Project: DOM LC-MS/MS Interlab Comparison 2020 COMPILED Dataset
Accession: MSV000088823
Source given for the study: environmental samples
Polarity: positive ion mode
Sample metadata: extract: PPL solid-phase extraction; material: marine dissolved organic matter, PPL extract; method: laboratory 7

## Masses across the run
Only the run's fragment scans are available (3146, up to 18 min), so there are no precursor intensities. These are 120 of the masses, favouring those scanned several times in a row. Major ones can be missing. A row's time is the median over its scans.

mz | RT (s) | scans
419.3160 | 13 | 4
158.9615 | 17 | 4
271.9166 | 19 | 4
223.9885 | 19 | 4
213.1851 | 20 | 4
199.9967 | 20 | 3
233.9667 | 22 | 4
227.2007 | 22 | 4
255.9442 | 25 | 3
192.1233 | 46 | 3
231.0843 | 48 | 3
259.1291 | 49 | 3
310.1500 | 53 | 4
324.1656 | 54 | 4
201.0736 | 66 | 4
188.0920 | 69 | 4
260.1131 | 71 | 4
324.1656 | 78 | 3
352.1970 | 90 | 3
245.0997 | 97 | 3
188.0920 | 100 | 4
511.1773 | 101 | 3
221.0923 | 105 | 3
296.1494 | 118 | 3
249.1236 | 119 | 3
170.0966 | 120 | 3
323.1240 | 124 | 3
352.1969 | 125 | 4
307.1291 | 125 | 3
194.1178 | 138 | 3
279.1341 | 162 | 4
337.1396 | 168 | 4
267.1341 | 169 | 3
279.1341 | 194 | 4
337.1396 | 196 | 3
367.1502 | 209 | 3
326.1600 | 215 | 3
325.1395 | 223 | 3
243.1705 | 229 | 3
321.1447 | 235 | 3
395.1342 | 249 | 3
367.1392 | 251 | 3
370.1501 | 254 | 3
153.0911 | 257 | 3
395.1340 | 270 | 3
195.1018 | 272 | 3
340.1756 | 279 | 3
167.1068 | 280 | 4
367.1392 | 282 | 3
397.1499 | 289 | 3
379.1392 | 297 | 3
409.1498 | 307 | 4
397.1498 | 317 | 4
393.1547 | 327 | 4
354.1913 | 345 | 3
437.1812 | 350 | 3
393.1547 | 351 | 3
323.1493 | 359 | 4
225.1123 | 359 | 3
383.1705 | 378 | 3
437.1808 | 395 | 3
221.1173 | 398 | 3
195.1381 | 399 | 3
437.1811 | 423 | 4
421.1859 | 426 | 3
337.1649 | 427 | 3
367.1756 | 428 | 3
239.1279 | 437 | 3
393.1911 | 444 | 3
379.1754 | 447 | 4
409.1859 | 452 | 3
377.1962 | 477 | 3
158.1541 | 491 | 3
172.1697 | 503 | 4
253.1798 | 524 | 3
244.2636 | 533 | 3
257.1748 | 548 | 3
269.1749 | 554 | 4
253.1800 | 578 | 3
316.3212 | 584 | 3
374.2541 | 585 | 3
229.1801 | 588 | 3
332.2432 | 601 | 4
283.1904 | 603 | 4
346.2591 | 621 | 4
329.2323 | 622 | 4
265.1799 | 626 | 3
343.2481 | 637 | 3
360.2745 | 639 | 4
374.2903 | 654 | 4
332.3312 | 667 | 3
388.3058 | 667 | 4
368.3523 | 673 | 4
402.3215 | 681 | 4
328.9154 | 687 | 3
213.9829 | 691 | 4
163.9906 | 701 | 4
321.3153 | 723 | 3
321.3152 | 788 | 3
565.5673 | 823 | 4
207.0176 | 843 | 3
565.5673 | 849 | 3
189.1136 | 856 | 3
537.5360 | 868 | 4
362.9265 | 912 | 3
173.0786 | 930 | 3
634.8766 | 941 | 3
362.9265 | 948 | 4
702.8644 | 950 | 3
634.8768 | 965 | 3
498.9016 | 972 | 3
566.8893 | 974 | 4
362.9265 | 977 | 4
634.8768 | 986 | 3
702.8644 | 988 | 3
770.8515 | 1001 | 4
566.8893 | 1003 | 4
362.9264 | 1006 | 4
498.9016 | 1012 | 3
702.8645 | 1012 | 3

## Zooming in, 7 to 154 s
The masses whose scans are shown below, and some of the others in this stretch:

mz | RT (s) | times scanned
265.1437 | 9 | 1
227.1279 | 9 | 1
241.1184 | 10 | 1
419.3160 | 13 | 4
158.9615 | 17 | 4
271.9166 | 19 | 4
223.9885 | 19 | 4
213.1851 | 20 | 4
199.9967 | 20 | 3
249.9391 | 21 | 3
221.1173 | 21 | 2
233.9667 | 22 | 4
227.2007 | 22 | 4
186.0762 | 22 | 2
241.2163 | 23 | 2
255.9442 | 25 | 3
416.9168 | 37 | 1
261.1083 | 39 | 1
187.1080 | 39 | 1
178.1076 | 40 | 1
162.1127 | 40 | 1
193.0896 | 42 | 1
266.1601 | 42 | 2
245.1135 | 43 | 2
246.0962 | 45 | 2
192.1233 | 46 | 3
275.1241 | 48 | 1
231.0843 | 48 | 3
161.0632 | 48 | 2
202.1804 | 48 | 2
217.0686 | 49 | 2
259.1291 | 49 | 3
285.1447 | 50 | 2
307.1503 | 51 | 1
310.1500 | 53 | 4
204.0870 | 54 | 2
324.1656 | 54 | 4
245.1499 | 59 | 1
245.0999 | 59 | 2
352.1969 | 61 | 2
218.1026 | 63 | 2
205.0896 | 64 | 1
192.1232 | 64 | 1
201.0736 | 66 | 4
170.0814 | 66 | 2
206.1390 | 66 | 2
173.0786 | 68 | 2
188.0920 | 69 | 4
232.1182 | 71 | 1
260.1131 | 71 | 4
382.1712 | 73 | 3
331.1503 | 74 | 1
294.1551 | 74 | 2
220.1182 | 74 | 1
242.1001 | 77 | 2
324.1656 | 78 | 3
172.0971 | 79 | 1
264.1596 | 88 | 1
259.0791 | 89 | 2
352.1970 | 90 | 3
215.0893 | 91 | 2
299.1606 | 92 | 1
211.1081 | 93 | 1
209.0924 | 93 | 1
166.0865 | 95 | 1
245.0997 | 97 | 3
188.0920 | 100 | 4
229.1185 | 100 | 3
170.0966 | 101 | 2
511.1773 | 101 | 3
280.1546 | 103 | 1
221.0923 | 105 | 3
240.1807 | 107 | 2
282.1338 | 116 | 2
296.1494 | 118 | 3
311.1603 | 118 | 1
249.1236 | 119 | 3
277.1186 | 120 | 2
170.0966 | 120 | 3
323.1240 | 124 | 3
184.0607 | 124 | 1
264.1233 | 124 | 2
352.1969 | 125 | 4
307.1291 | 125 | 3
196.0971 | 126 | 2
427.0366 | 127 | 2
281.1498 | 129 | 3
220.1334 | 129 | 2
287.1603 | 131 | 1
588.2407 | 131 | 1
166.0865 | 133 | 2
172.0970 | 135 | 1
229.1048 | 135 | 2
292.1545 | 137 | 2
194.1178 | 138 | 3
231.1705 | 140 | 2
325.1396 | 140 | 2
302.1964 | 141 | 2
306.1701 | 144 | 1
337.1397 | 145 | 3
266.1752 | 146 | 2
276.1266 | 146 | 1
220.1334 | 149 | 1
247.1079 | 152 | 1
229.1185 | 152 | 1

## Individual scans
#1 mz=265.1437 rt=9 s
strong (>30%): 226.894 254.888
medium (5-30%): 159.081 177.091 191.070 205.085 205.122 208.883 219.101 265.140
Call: The ion is C15H21O4+.

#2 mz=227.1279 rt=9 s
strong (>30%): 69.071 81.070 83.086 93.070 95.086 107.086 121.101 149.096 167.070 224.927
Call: C12H19O4+; most likely C12H18O4 as [M+H]+. No structure assigned. Confidence 0.96.
Peaks: 167.070 C9H11O3+ (loss of C3H8O); 149.096 C10H13O+ (loss of C2H6O3); 121.101 C9H13+ (loss of C3H6O4); 107.086 C8H11+ (loss of C4H8O4); 95.086 C7H11+ (loss of C5H8O4); 93.070 C7H9+ (loss of C5H10O4); 83.086 C6H11+ (loss of C6H8O4); 81.070 C6H9+ (loss of C6H10O4); 69.071 C5H9+ (loss of C7H10O4)

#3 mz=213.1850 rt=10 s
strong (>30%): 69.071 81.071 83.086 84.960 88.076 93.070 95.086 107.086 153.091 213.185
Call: C13H25O2+; most likely C13H24O2 as [M+H]+. No structure assigned. Confidence 0.98.
Peaks: 213.185 C13H25O2+ precursor; 107.086 C8H11+; 95.086 C7H11+ (loss of C6H14O2); 93.070 C7H9+; 83.086 C6H11+ (loss of C7H14O2); 81.071 C6H9+ (loss of C7H16O2); 69.071 C5H9+ (loss of C8H16O2)

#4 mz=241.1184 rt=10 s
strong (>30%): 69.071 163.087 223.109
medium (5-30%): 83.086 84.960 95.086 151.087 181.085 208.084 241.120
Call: Ion formula probably C11H17N2O4+. Confidence 0.65.
Peaks: 241.120 C11H17N2O4+ precursor; 223.109 C11H15N2O3+ (loss of H2O); 208.084 C10H12N2O3+•; 163.087 C9H11N2O+ (loss of C2H6O3); 151.087 C8H11N2O+ (loss of C3H6O3); 95.086 C7H11+ (loss of C4H6N2O4); 83.086 C6H11+ (loss of C5H6N2O4); 69.071 C5H9+ (loss of C6H8N2O4)

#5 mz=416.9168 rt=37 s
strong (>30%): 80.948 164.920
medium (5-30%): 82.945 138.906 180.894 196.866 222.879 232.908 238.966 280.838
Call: Likely inorganic or metal-containing ion. Confidence 0.65.

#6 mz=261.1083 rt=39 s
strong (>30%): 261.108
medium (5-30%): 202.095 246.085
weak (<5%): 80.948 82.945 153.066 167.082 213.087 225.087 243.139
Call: C10H17N2O6+; most likely C10H16N2O6 as [M+H]+. No structure assigned. Confidence 0.98.
Peaks: 261.108 C10H17N2O6+ precursor; 246.085 C9H14N2O6+•; 225.087 C10H13N2O4+ (loss of 2 H2O); 213.087 C9H13N2O4+ (loss of CH4O2); 167.082 C8H11N2O2+ (loss of C2H6O4); 153.066 C7H9N2O2+ (loss of C3H8O4)
Candidates for C10H16N2O6 [M+H]+, with the chance of each: COC1=C(N)CC(O)(CO)C(O)C1=NCC(=O)O (in silico): 0.09; COC1=C(N)C(O)C(O)(CO)CC1=NCC(=O)O (in silico): 0.04; none of these: 0.87

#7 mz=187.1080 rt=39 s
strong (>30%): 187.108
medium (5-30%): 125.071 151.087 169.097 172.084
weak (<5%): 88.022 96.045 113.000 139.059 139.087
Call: Ion formula probably C8H15N2O3+. Confidence 0.72.
Peaks: 187.108 C8H15N2O3+ precursor; 169.097 C8H13N2O2+ (loss of H2O); 151.087 C8H11N2O+ (loss of 2 H2O); 139.087 C7H11N2O+ (loss of CH4O2); 125.071 C6H9N2O+ (loss of C2H6O2); 96.045 C5H6NO+ (loss of C3H9NO2)

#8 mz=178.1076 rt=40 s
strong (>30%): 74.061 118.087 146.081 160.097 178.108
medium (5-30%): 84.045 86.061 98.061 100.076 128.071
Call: C7H16NO4+; most likely C7H15NO4 as [M+H]+. No structure assigned. Confidence 0.96.
Peaks: 178.108 C7H16NO4+ precursor; 160.097 C7H14NO3+ (loss of H2O); 146.081 C6H12NO3+ (loss of CH4O); 128.071 C6H10NO2+; 118.087 C5H12NO2+ (loss of C2H4O2); 100.076 C5H10NO+ (loss of C2H6O3); 98.061 C5H8NO+; 86.061 C4H8NO+ (loss of C3H8O3); 84.045 C4H6NO+; 74.061 C3H8NO+ (loss of C4H8O3)
Candidates for C7H15NO4 [M+H]+, with the chance of each: CC(CO)NC(C(=O)O)C(C)O: 0.35; none of these: 0.65

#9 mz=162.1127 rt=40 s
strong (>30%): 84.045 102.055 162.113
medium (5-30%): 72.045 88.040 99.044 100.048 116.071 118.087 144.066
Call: The ion is C7H16NO3+. Confidence 0.98.
Peaks: 162.113 C7H16NO3+ precursor; 118.087 C5H12NO2+ (loss of C2H4O); 116.071 C5H10NO2+ (loss of C2H6O); 102.055 C4H8NO2+ (loss of C3H8O); 99.044 C5H7O2+; 88.040 C3H6NO2+ (loss of C4H10O); 84.045 C4H6NO+; 72.045 C3H6NO+ (loss of C4H10O2)

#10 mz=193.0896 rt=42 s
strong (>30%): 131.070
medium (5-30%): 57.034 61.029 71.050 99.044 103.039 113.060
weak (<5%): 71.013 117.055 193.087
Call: Level 3: related to the [M+H]+ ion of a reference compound, C[S+](C)CCC(O)CC(=O)[O-], with +CH2 (+14.0157 Da). So [M+H]+ of C8H16O3S. Suggests one more CH2 (methylated form or homolog). Treat the relationship as a lead only.
Peaks: 131.070 C6H11O3+ (loss of C2H6S); 117.055 C5H9O3+ (loss of C3H8S); 113.060 C6H9O2+; 103.039 C4H7O3+ (loss of C4H10S); 99.044 C5H7O2+; 71.050 C4H7O+ (loss of C4H10O2S); 71.013 C3H3O2+; 61.029 C2H5O2+ (loss of C6H12OS); 57.034 C3H5O+ (loss of C5H12O2S)

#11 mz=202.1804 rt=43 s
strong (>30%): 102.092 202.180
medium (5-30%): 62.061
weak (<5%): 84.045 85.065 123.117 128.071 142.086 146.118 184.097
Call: [M+H]+, C11H23NO2, CC1(C)CC(O)CC(C)(C)N1CCO, 4-Hydroxy-1-(2-hydroxyethyl)-2,2,6,6-tetramethylpiperidine [level 2] Isomers are not excluded.
Peaks: 202.180 C11H24NO2+ precursor; 146.118 C7H16NO2+ (loss of C4H8); 123.117 C9H15+; 102.092 C5H12NO+ (loss of C6H12O); 85.065 C5H9O+ (loss of C6H15NO); 62.061 C2H8NO+ (loss of C9H16O)

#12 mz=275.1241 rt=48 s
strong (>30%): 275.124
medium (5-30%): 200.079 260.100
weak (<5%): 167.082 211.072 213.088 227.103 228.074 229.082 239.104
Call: C11H19N2O6+; most likely C11H18N2O6 as [M+H]+. No structure assigned. Confidence 0.99.
Peaks: 275.124 C11H19N2O6+ precursor; 260.100 C10H16N2O6+•; 239.104 C11H15N2O4+ (loss of 2 H2O); 229.082 C9H13N2O5+ (loss of C2H6O); 227.103 C10H15N2O4+ (loss of CH4O2); 213.088 C9H13N2O4+ (loss of C2H6O2); 211.072 C9H11N2O4+; 200.079 C8H12N2O4+•; 167.082 C8H11N2O2+ (loss of C3H8O4)

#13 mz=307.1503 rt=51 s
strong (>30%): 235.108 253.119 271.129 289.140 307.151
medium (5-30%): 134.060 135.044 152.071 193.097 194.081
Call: C12H23N2O7+; most likely C12H22N2O7 as [M+H]+. No structure assigned. Confidence 0.95.
Peaks: 307.151 C12H23N2O7+ precursor; 289.140 C12H21N2O6+ (loss of H2O); 271.129 C12H19N2O5+ (loss of 2 H2O); 253.119 C12H17N2O4+ (loss of 3 H2O); 235.108 C12H15N2O3+; 194.081 C10H12NO3+; 193.097 C10H13N2O2+; 152.071 C8H10NO2+; 135.044 C8H7O2+; 134.060 C8H8NO+

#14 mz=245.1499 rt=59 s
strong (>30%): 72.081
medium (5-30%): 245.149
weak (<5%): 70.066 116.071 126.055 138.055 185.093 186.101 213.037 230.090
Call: The ion is C11H21N2O4+. Confidence 0.98.
Peaks: 245.149 C11H21N2O4+ precursor; 72.081 C4H10N+ (loss of C7H11NO4)

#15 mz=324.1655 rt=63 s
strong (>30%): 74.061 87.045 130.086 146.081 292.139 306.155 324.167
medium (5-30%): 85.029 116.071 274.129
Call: C13H26NO8+; most likely C13H25NO8 as [M+H]+. No structure assigned. Confidence 0.88.
Peaks: 324.167 C13H26NO8+ precursor; 306.155 C13H24NO7+ (loss of H2O); 274.129 C12H20NO6+; 146.081 C6H12NO3+ (loss of C7H14O5); 130.086 C6H12NO2+ (loss of C7H14O6); 116.071 C5H10NO2+; 87.045 C4H7O2+; 85.029 C4H5O2+; 74.061 C3H8NO+

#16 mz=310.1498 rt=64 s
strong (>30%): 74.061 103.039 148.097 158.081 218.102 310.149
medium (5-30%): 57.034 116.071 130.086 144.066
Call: The ion is C12H24NO8+. Confidence 0.97.
Peaks: 310.149 C12H24NO8+ precursor; 218.102 C9H16NO5+ (loss of C3H8O3); 158.081 C7H12NO3+ (loss of C5H12O5); 148.097 C6H14NO3+ (loss of C6H10O5); 144.066 C6H10NO3+ (loss of C6H14O5); 130.086 C6H12NO2+ (loss of C6H12O6); 116.071 C5H10NO2+ (loss of C7H14O6); 103.039 C4H7O3+; 74.061 C3H8NO+; 57.034 C3H5O+

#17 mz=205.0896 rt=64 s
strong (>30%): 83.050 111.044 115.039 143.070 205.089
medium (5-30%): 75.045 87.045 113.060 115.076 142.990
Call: Ion formula probably C9H17O3S+. Confidence 0.60.
Peaks: 205.089 C9H17O3S+ precursor; 143.070 C7H11O3+ (loss of C2H6S); 115.076 C6H11O2+ (loss of C3H6OS); 115.039 C5H7O3+ (loss of C4H10S); 113.060 C6H9O2+ (loss of C3H8OS); 111.044 C6H7O2+; 87.045 C4H7O2+ (loss of C5H10OS); 83.050 C5H7O+ (loss of C4H10O2S); 75.045 C3H7O2+ (loss of C6H10OS)

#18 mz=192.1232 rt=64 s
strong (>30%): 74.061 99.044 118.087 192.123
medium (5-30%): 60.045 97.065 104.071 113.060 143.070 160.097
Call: The ion is C8H18NO4+. Confidence 1.00.
Peaks: 192.123 C8H18NO4+ precursor; 160.097 C7H14NO3+ (loss of CH4O); 143.070 C7H11O3+; 118.087 C5H12NO2+ (loss of C3H6O2); 113.060 C6H9O2+; 104.071 C4H10NO2+ (loss of C4H8O2); 99.044 C5H7O2+; 97.065 C6H9O+; 74.061 C3H8NO+ (loss of C5H10O3); 60.045 C2H6NO+ (loss of C6H12O3)

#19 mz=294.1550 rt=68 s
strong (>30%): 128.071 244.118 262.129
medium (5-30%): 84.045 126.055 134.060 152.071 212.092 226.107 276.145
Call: C12H24NO7+; most likely C12H23NO7 as [M+H]+. No structure assigned. Confidence 0.94. Class: Organooxygen compounds.
Peaks: 276.145 C12H22NO6+ (loss of H2O); 262.129 C11H20NO6+ (loss of CH4O); 244.118 C11H18NO5+; 226.107 C11H16NO4+; 212.092 C10H14NO4+; 152.071 C8H10NO2+; 134.060 C8H8NO+; 128.071 C6H10NO2+ (loss of C6H14O5); 126.055 C6H8NO2+; 84.045 C4H6NO+

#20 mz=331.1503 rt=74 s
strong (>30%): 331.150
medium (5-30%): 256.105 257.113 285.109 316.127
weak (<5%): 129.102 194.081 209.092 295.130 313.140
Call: C14H23N2O7+; most likely C14H22N2O7 as [M+H]+. No structure assigned. Confidence 0.97.
Peaks: 331.150 C14H23N2O7+ precursor; 316.127 C13H20N2O7+•; 313.140 C14H21N2O6+ (loss of H2O); 295.130 C14H19N2O5+ (loss of 2 H2O); 285.109 C12H17N2O6+ (loss of C2H6O); 257.113 C11H17N2O5+ (loss of C3H6O2); 256.105 C11H16N2O5+•; 209.092 C10H13N2O3+ (loss of C4H10O4); 129.102 C6H13N2O+

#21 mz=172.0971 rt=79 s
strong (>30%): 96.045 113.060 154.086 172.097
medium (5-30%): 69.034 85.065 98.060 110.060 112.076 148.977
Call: The ion is C8H14NO3+. Confidence 0.99.
Peaks: 172.097 C8H14NO3+ precursor; 154.086 C8H12NO2+ (loss of H2O); 113.060 C6H9O2+ (loss of C2H5NO); 112.076 C6H10NO+ (loss of C2H4O2); 110.060 C6H8NO+ (loss of C2H6O2); 98.060 C5H8NO+ (loss of C3H6O2); 96.045 C5H6NO+ (loss of C3H8O2); 85.065 C5H9O+ (loss of C3H5NO2); 69.034 C4H5O+ (loss of C4H9NO2)

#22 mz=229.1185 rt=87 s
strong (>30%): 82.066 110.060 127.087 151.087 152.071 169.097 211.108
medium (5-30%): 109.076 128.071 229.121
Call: The ion is C10H17N2O4+. Confidence 1.00.
Peaks: 229.121 C10H17N2O4+ precursor; 211.108 C10H15N2O3+ (loss of H2O); 169.097 C8H13N2O2+ (loss of C2H4O2); 152.071 C8H10NO2+ (loss of C2H7NO2); 151.087 C8H11N2O+ (loss of C2H6O3); 128.071 C6H10NO2+ (loss of C4H7NO2); 127.087 C6H11N2O+ (loss of C4H6O3); 110.060 C6H8NO+ (loss of C4H9NO3); 109.076 C6H9N2+ (loss of C4H8O4); 82.066 C5H8N+ (loss of C5H9NO4)

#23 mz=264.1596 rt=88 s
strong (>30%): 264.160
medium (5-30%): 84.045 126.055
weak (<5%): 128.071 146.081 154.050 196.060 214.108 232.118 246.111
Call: The ion is C15H22NO3+. Confidence 0.97.
Peaks: 264.160 C15H22NO3+ precursor; 154.050 C7H8NO3+ (loss of C8H14); 146.081 C6H12NO3+ (loss of C9H10); 128.071 C6H10NO2+ (loss of C9H12O); 126.055 C6H8NO2+ (loss of C9H14O); 84.045 C4H6NO+ (loss of C11H16O2)

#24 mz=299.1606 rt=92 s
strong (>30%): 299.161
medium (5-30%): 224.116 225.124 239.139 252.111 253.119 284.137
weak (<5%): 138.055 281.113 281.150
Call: C14H23N2O5+; most likely C14H22N2O5 as [M+H]+. No structure assigned. Confidence 0.95.
Peaks: 299.161 C14H23N2O5+ precursor; 284.137 C13H20N2O5+•; 281.150 C14H21N2O4+ (loss of H2O); 253.119 C12H17N2O4+ (loss of C2H6O); 252.111 C12H16N2O4+•; 239.139 C12H19N2O3+ (loss of C2H4O2); 225.124 C11H17N2O3+ (loss of C3H6O2); 224.116 C11H16N2O3+•; 138.055 C7H8NO2+ (loss of C7H15NO3)

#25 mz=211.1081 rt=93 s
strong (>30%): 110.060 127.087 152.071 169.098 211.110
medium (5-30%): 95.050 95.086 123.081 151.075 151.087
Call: The ion is C10H15N2O3+. Confidence 0.99.
Peaks: 211.110 C10H15N2O3+ precursor; 169.098 C8H13N2O2+ (loss of C2H2O); 152.071 C8H10NO2+ (loss of C2H5NO); 151.087 C8H11N2O+ (loss of C2H4O2); 151.075 C9H11O2+ (loss of CH4N2O); 127.087 C6H11N2O+ (loss of C4H4O2); 123.081 C8H11O+ (loss of C2H4N2O2); 110.060 C6H8NO+ (loss of C4H7NO2); 95.086 C7H11+ (loss of C3H4N2O3); 95.050 C6H7O+ (loss of C4H8N2O2)

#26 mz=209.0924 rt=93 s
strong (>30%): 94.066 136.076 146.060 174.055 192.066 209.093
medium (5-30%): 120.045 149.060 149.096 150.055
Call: C10H12N2O3, [M+H]+: Kynurenine or an isomer (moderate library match). Nc1ccccc1C(=O)CC(N)C(=O)O.
Peaks: 209.093 C10H13N2O3+ precursor; 192.066 C10H10NO3+ (loss of NH3); 174.055 C10H8NO2+ (loss of H2O + NH3); 150.055 C8H8NO2+ (loss of C2H5NO); 146.060 C9H8NO+ (loss of CH5NO2); 136.076 C8H10NO+ (loss of C2H3NO2); 120.045 C7H6NO+ (loss of C3H7NO2); 94.066 C6H8N+ (loss of C4H5NO3)

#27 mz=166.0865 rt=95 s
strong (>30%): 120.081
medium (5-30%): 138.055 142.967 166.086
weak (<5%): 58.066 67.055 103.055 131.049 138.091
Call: The ion is C9H12NO2+. Confidence 1.00. Class: Carboxylic acids and derivatives.
Peaks: 166.086 C9H12NO2+ precursor; 138.055 C7H8NO2+ (loss of C2H4); 120.081 C8H10N+ (loss of CH2O2)

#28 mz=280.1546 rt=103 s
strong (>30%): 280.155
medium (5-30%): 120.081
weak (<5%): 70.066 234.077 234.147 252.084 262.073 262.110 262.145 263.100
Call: The ion is C15H22NO4+. Confidence 1.00.
Peaks: 280.155 C15H22NO4+ precursor; 262.145 C15H20NO3+ (loss of H2O); 120.081 C8H10N+ (loss of C7H12O4); 70.066 C4H8N+

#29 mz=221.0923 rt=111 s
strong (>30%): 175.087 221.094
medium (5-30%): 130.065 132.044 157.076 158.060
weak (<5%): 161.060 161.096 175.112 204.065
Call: C11H13N2O3+; most likely C11H12N2O3 as [M+H]+. No structure assigned. Confidence 0.95. Class: Indoles and derivatives.
Peaks: 221.094 C11H13N2O3+ precursor; 175.087 C10H11N2O+ (loss of CH2O2); 158.060 C10H8NO+ (loss of CH5NO2); 157.076 C10H9N2+ (loss of CH2O2 + H2O); 132.044 C8H6NO+ (loss of C3H7NO2); 130.065 C9H8N+ (loss of C2H5NO3)
Candidates for C11H12N2O3 [M+H]+, with the chance of each: Oxindolylalanine, NC(CC1C(=O)Nc2ccccc21)C(=O)O: 0.51; O=C(O)C1CC2c3ccccc3NOC2N1: 0.04; 2-(3-amino-2-oxo-3,4-dihydro-1H-quinolin-4-yl)acetic acid, NC1C(=O)Nc2ccccc2C1CC(=O)O: 0.04; O=C(O)C1CC2(O)c3ccccc3NC2N1: 0.03; none of these: 0.38

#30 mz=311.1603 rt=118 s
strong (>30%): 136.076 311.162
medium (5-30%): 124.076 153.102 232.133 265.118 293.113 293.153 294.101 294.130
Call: The ion is C15H23N2O5+. Another ion of the same compound would help confirm this. Confidence 0.93.
Peaks: 311.162 C15H23N2O5+ precursor; 232.133 C14H18NO2+ (loss of CH5NO3); 153.102 C8H13N2O+ (loss of C7H10O4); 136.076 C8H10NO+ (loss of C7H13NO4); 124.076 C7H10NO+ (loss of C8H13NO4)

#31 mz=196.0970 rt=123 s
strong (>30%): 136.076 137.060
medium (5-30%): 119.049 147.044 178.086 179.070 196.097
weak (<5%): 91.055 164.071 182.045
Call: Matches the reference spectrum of Tyrosine methyl ester. Formula C10H13NO3, ion [M+H]+, structure COC(=O)C(N)Cc1ccc(O)cc1. Compound class: Organic acids and derivatives / Carboxylic acids and derivatives.
Peaks: 196.097 C10H14NO3+ precursor; 179.070 C10H11O3+ (loss of NH3); 147.044 C9H7O2+; 137.060 C8H9O2+ (loss of C2H5NO); 136.076 C8H10NO+ tyrosine immonium; 119.049 C8H7O+ (loss of C2H7NO2); 91.055 C7H7+ benzyl/tropylium

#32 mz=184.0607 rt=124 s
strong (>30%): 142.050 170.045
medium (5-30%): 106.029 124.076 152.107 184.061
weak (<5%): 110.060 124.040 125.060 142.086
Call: C8H10NO4+; most likely C8H9NO4 as [M+H]+. No structure assigned. Confidence 0.98. Class: Pyridines and derivatives.
Peaks: 184.061 C8H10NO4+ precursor; 170.045 C7H8NO4+ (loss of CH2); 142.050 C6H8NO3+ (loss of C2H2O); 124.040 C6H6NO2+ (loss of C2H4O2); 110.060 C6H8NO+ (loss of C2H2O3); 106.029 C6H4NO+ (loss of C2H6O3)
Candidates for C8H9NO4 [M+H]+, with the chance of each: methyl 5-(dihydroxymethyl)pyridine-2-carboxylate, COC(=O)c1ccc(C(O)O)cn1: 0.13; none of these: 0.87

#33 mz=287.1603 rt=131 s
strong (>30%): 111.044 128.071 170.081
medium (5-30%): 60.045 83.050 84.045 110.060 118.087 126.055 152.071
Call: The ion is C13H23N2O5+. Confidence 0.98.
Peaks: 170.081 C8H12NO3+ (loss of C5H11NO2); 152.071 C8H10NO2+ (loss of C5H13NO3); 128.071 C6H10NO2+ (loss of C7H13NO3); 126.055 C6H8NO2+ (loss of C7H15NO3); 118.087 C5H12NO2+ (loss of C8H11NO3); 111.044 C6H7O2+ (loss of C7H16N2O3); 110.060 C6H8NO+ (loss of C7H15NO4); 84.045 C4H6NO+; 83.050 C5H7O+; 60.045 C2H6NO+

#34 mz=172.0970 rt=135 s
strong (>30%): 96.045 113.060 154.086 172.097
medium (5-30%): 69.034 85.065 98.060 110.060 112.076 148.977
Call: The ion is C8H14NO3+. Confidence 0.99.
Peaks: 172.097 C8H14NO3+ precursor; 154.086 C8H12NO2+ (loss of H2O); 113.060 C6H9O2+ (loss of C2H5NO); 112.076 C6H10NO+ (loss of C2H4O2); 110.060 C6H8NO+ (loss of C2H6O2); 98.060 C5H8NO+ (loss of C3H6O2); 96.045 C5H6NO+ (loss of C3H8O2); 85.065 C5H9O+ (loss of C3H5NO2); 69.034 C4H5O+ (loss of C4H9NO2)

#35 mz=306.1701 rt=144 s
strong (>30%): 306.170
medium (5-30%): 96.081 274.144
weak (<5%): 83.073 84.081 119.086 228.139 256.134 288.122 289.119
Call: C17H24NO4+; most likely C17H23NO4 as [M+H]+. No structure assigned. Confidence 0.77.
Peaks: 306.170 C17H24NO4+ precursor; 274.144 C16H20NO3+ (loss of CH4O); 256.134 C16H18NO2+; 228.139 C15H18NO+ (loss of C2H6O3); 119.086 C9H11+ (loss of C8H13NO4); 96.081 C6H10N+; 84.081 C5H10N+
Candidates for C17H23NO4 [M+H]+, with the chance of each: COC1CC=C2CCN3CCCC4(O)COC(=O)C=C4C23C1: 0.18; none of these: 0.82

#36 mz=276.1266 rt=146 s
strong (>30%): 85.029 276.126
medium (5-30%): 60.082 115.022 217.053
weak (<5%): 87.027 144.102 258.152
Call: Ion formula probably C12H22NO4S+. Confidence 0.88.
Peaks: 276.126 C12H22NO4S+ precursor; 217.053 C9H13O4S+ (loss of C3H9N); 115.022 C5H7OS+ (loss of C7H15NO3); 85.029 C4H5O2+ (loss of C8H17NO2S); 60.082 C3H10N+

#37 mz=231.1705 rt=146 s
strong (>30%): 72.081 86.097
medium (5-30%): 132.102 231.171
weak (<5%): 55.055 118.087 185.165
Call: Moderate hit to ValylIsoleucine, CCC(C)C(NC(=O)C(N)C(C)C)C(=O)O; C11H22N2O3 as [M+H]+. The formula is firmer than the structure. Could also be Leucylvaline (CC(C)CC(N)C(=O)NC(C(=O)O)C(C)C). Compound class: Carboxylic acids and derivatives.
Peaks: 231.171 C11H23N2O3+ precursor; 185.165 C10H21N2O+ (loss of CH2O2); 132.102 C6H14NO2+ (loss of C5H9NO); 86.097 C5H12N+ (loss of C6H11NO3); 72.081 C4H10N+ (loss of C7H13NO3); 55.055 C4H7+ (loss of C7H16N2O3)

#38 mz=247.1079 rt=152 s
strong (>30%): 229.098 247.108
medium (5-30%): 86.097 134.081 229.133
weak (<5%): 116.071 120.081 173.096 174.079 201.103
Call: The ion is C13H15N2O3+. Confidence 1.00.
Peaks: 247.108 C13H15N2O3+ precursor; 229.098 C13H13N2O2+ (loss of H2O); 201.103 C12H13N2O+ (loss of CH2O2); 173.096 C12H13O+ (loss of CH2N2O2); 120.081 C8H10N+ (loss of C5H5NO3); 116.071 C5H10NO2+ (loss of C8H5NO)

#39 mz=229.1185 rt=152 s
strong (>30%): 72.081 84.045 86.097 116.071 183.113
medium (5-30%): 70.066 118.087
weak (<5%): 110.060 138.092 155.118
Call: C10H17N2O4+; most likely C10H16N2O4 as [M+H]+. No structure assigned. Confidence 0.89. Class: Carboxylic acids and derivatives.
Peaks: 183.113 C9H15N2O2+ (loss of CH2O2); 118.087 C5H12NO2+ (loss of C5H5NO2); 116.071 C5H10NO2+ (loss of C5H7NO2); 86.097 C5H12N+ (loss of C5H5NO4); 84.045 C4H6NO+ (loss of C6H11NO3); 72.081 C4H10N+ (loss of C6H7NO4); 70.066 C4H8N+ (loss of C6H9NO4)
Candidates for C10H16N2O4 [M+H]+, with the chance of each: Pyroglutamylvaline, CC(C)C(NC(=O)C1CCC(=O)N1)C(=O)O: 0.24; Hydroxyprolyl-Proline, O=C(O)C1CCCN1C(=O)C1CC(O)CN1: 0.03; CC(C)C(N)C(=O)N1C(=O)CCC1C(=O)O: 0.03; none of these: 0.70

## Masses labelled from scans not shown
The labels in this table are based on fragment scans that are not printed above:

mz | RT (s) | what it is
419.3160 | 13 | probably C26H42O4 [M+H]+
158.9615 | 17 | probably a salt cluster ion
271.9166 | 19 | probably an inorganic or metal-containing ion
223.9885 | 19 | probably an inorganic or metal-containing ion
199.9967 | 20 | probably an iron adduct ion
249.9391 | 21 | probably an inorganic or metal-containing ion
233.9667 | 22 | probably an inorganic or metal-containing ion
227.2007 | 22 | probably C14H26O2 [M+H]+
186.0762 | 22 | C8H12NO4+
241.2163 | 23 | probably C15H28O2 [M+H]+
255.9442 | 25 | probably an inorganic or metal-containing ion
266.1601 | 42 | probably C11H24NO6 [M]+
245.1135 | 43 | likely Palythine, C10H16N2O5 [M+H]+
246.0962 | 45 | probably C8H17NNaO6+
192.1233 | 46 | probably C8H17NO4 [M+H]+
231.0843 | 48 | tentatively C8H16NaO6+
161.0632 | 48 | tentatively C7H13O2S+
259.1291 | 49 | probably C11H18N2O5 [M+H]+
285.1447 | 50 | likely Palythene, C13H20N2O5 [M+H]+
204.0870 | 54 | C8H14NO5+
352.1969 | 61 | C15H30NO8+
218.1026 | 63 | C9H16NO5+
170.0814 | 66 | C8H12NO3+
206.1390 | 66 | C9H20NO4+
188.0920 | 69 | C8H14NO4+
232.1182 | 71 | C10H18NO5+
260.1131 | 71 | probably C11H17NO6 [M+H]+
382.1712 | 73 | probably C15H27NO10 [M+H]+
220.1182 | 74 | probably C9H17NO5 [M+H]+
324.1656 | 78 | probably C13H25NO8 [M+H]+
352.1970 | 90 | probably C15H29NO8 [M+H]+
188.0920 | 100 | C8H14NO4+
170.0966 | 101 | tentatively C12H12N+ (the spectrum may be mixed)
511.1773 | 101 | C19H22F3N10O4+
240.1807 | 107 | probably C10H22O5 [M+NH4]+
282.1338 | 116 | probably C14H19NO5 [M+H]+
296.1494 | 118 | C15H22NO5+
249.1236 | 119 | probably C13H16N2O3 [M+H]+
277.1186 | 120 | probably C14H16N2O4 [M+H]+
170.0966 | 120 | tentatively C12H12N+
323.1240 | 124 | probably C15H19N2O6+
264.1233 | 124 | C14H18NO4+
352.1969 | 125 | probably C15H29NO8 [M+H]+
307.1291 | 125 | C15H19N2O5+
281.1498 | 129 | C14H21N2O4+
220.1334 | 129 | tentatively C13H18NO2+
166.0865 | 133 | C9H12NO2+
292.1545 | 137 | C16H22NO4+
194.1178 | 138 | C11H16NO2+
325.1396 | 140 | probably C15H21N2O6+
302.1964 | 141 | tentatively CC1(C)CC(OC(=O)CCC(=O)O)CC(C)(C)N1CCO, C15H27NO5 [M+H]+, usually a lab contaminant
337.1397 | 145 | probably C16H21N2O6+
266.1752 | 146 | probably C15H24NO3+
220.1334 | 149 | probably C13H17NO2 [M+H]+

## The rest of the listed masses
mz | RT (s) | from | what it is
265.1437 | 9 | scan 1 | probably C15H21O4+
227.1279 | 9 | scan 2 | probably C12H18O4 [M+H]+
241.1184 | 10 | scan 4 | tentatively C11H17N2O4+
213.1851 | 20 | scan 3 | probably C13H24O2 [M+H]+
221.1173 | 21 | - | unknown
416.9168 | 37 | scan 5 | probably an inorganic or metal-containing ion
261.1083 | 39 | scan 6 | probably C10H16N2O6 [M+H]+
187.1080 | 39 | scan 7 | tentatively C8H15N2O3+
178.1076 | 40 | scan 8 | probably C7H15NO4 [M+H]+
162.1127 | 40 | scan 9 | C7H16NO3+
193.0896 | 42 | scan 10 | probably C8H16O3S [M+H]+
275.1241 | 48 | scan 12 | probably C11H18N2O6 [M+H]+
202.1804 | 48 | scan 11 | putatively 4-Hydroxy-1-(2-hydroxyethyl)-2,2,6,6-tetramethylpiperidine, C11H23NO2 [M+H]+, usually a lab contaminant
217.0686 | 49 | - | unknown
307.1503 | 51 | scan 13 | probably C12H22N2O7 [M+H]+
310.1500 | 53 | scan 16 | C12H24NO8+
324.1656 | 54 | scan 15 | probably C13H25NO8 [M+H]+
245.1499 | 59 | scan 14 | C11H21N2O4+
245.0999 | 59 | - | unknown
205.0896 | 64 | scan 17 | tentatively C9H17O3S+
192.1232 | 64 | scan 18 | C8H18NO4+
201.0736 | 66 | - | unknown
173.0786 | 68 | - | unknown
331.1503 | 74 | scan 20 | probably C14H22N2O7 [M+H]+
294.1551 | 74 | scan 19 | probably C12H23NO7 [M+H]+
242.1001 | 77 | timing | probably [M+Na]+ of the molecule that gives 220.1182 (C9H17NO5)
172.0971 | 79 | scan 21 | C8H14NO3+
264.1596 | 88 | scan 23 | C15H22NO3+
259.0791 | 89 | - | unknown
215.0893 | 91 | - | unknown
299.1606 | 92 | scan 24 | probably C14H22N2O5 [M+H]+
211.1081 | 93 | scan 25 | C10H15N2O3+
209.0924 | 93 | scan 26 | tentatively Kynurenine or an isomer, C10H12N2O3 [M+H]+
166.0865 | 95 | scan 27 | C9H12NO2+
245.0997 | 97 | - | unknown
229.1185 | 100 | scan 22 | C10H17N2O4+
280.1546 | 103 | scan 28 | C15H22NO4+
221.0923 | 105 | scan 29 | probably C11H12N2O3 [M+H]+
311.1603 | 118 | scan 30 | probably C15H23N2O5+
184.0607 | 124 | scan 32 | probably C8H9NO4 [M+H]+
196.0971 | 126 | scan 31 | putatively Tyrosine methyl ester, C10H13NO3 [M+H]+
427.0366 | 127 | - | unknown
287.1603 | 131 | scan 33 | C13H23N2O5+
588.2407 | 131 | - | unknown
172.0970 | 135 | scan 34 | C8H14NO3+
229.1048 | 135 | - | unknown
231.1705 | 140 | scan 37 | tentatively ValylIsoleucine or an isomer, C11H22N2O3 [M+H]+
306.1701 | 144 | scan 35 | probably C17H23NO4 [M+H]+
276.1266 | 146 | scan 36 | tentatively C12H22NO4S+
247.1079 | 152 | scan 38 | C13H15N2O3+
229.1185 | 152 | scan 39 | probably C10H16N2O4 [M+H]+

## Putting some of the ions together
- At 74 s, 2 masses probably come from one molecule, C9H17NO5: 220.1182 [M+H]+ and 242.1001 [M+Na]+.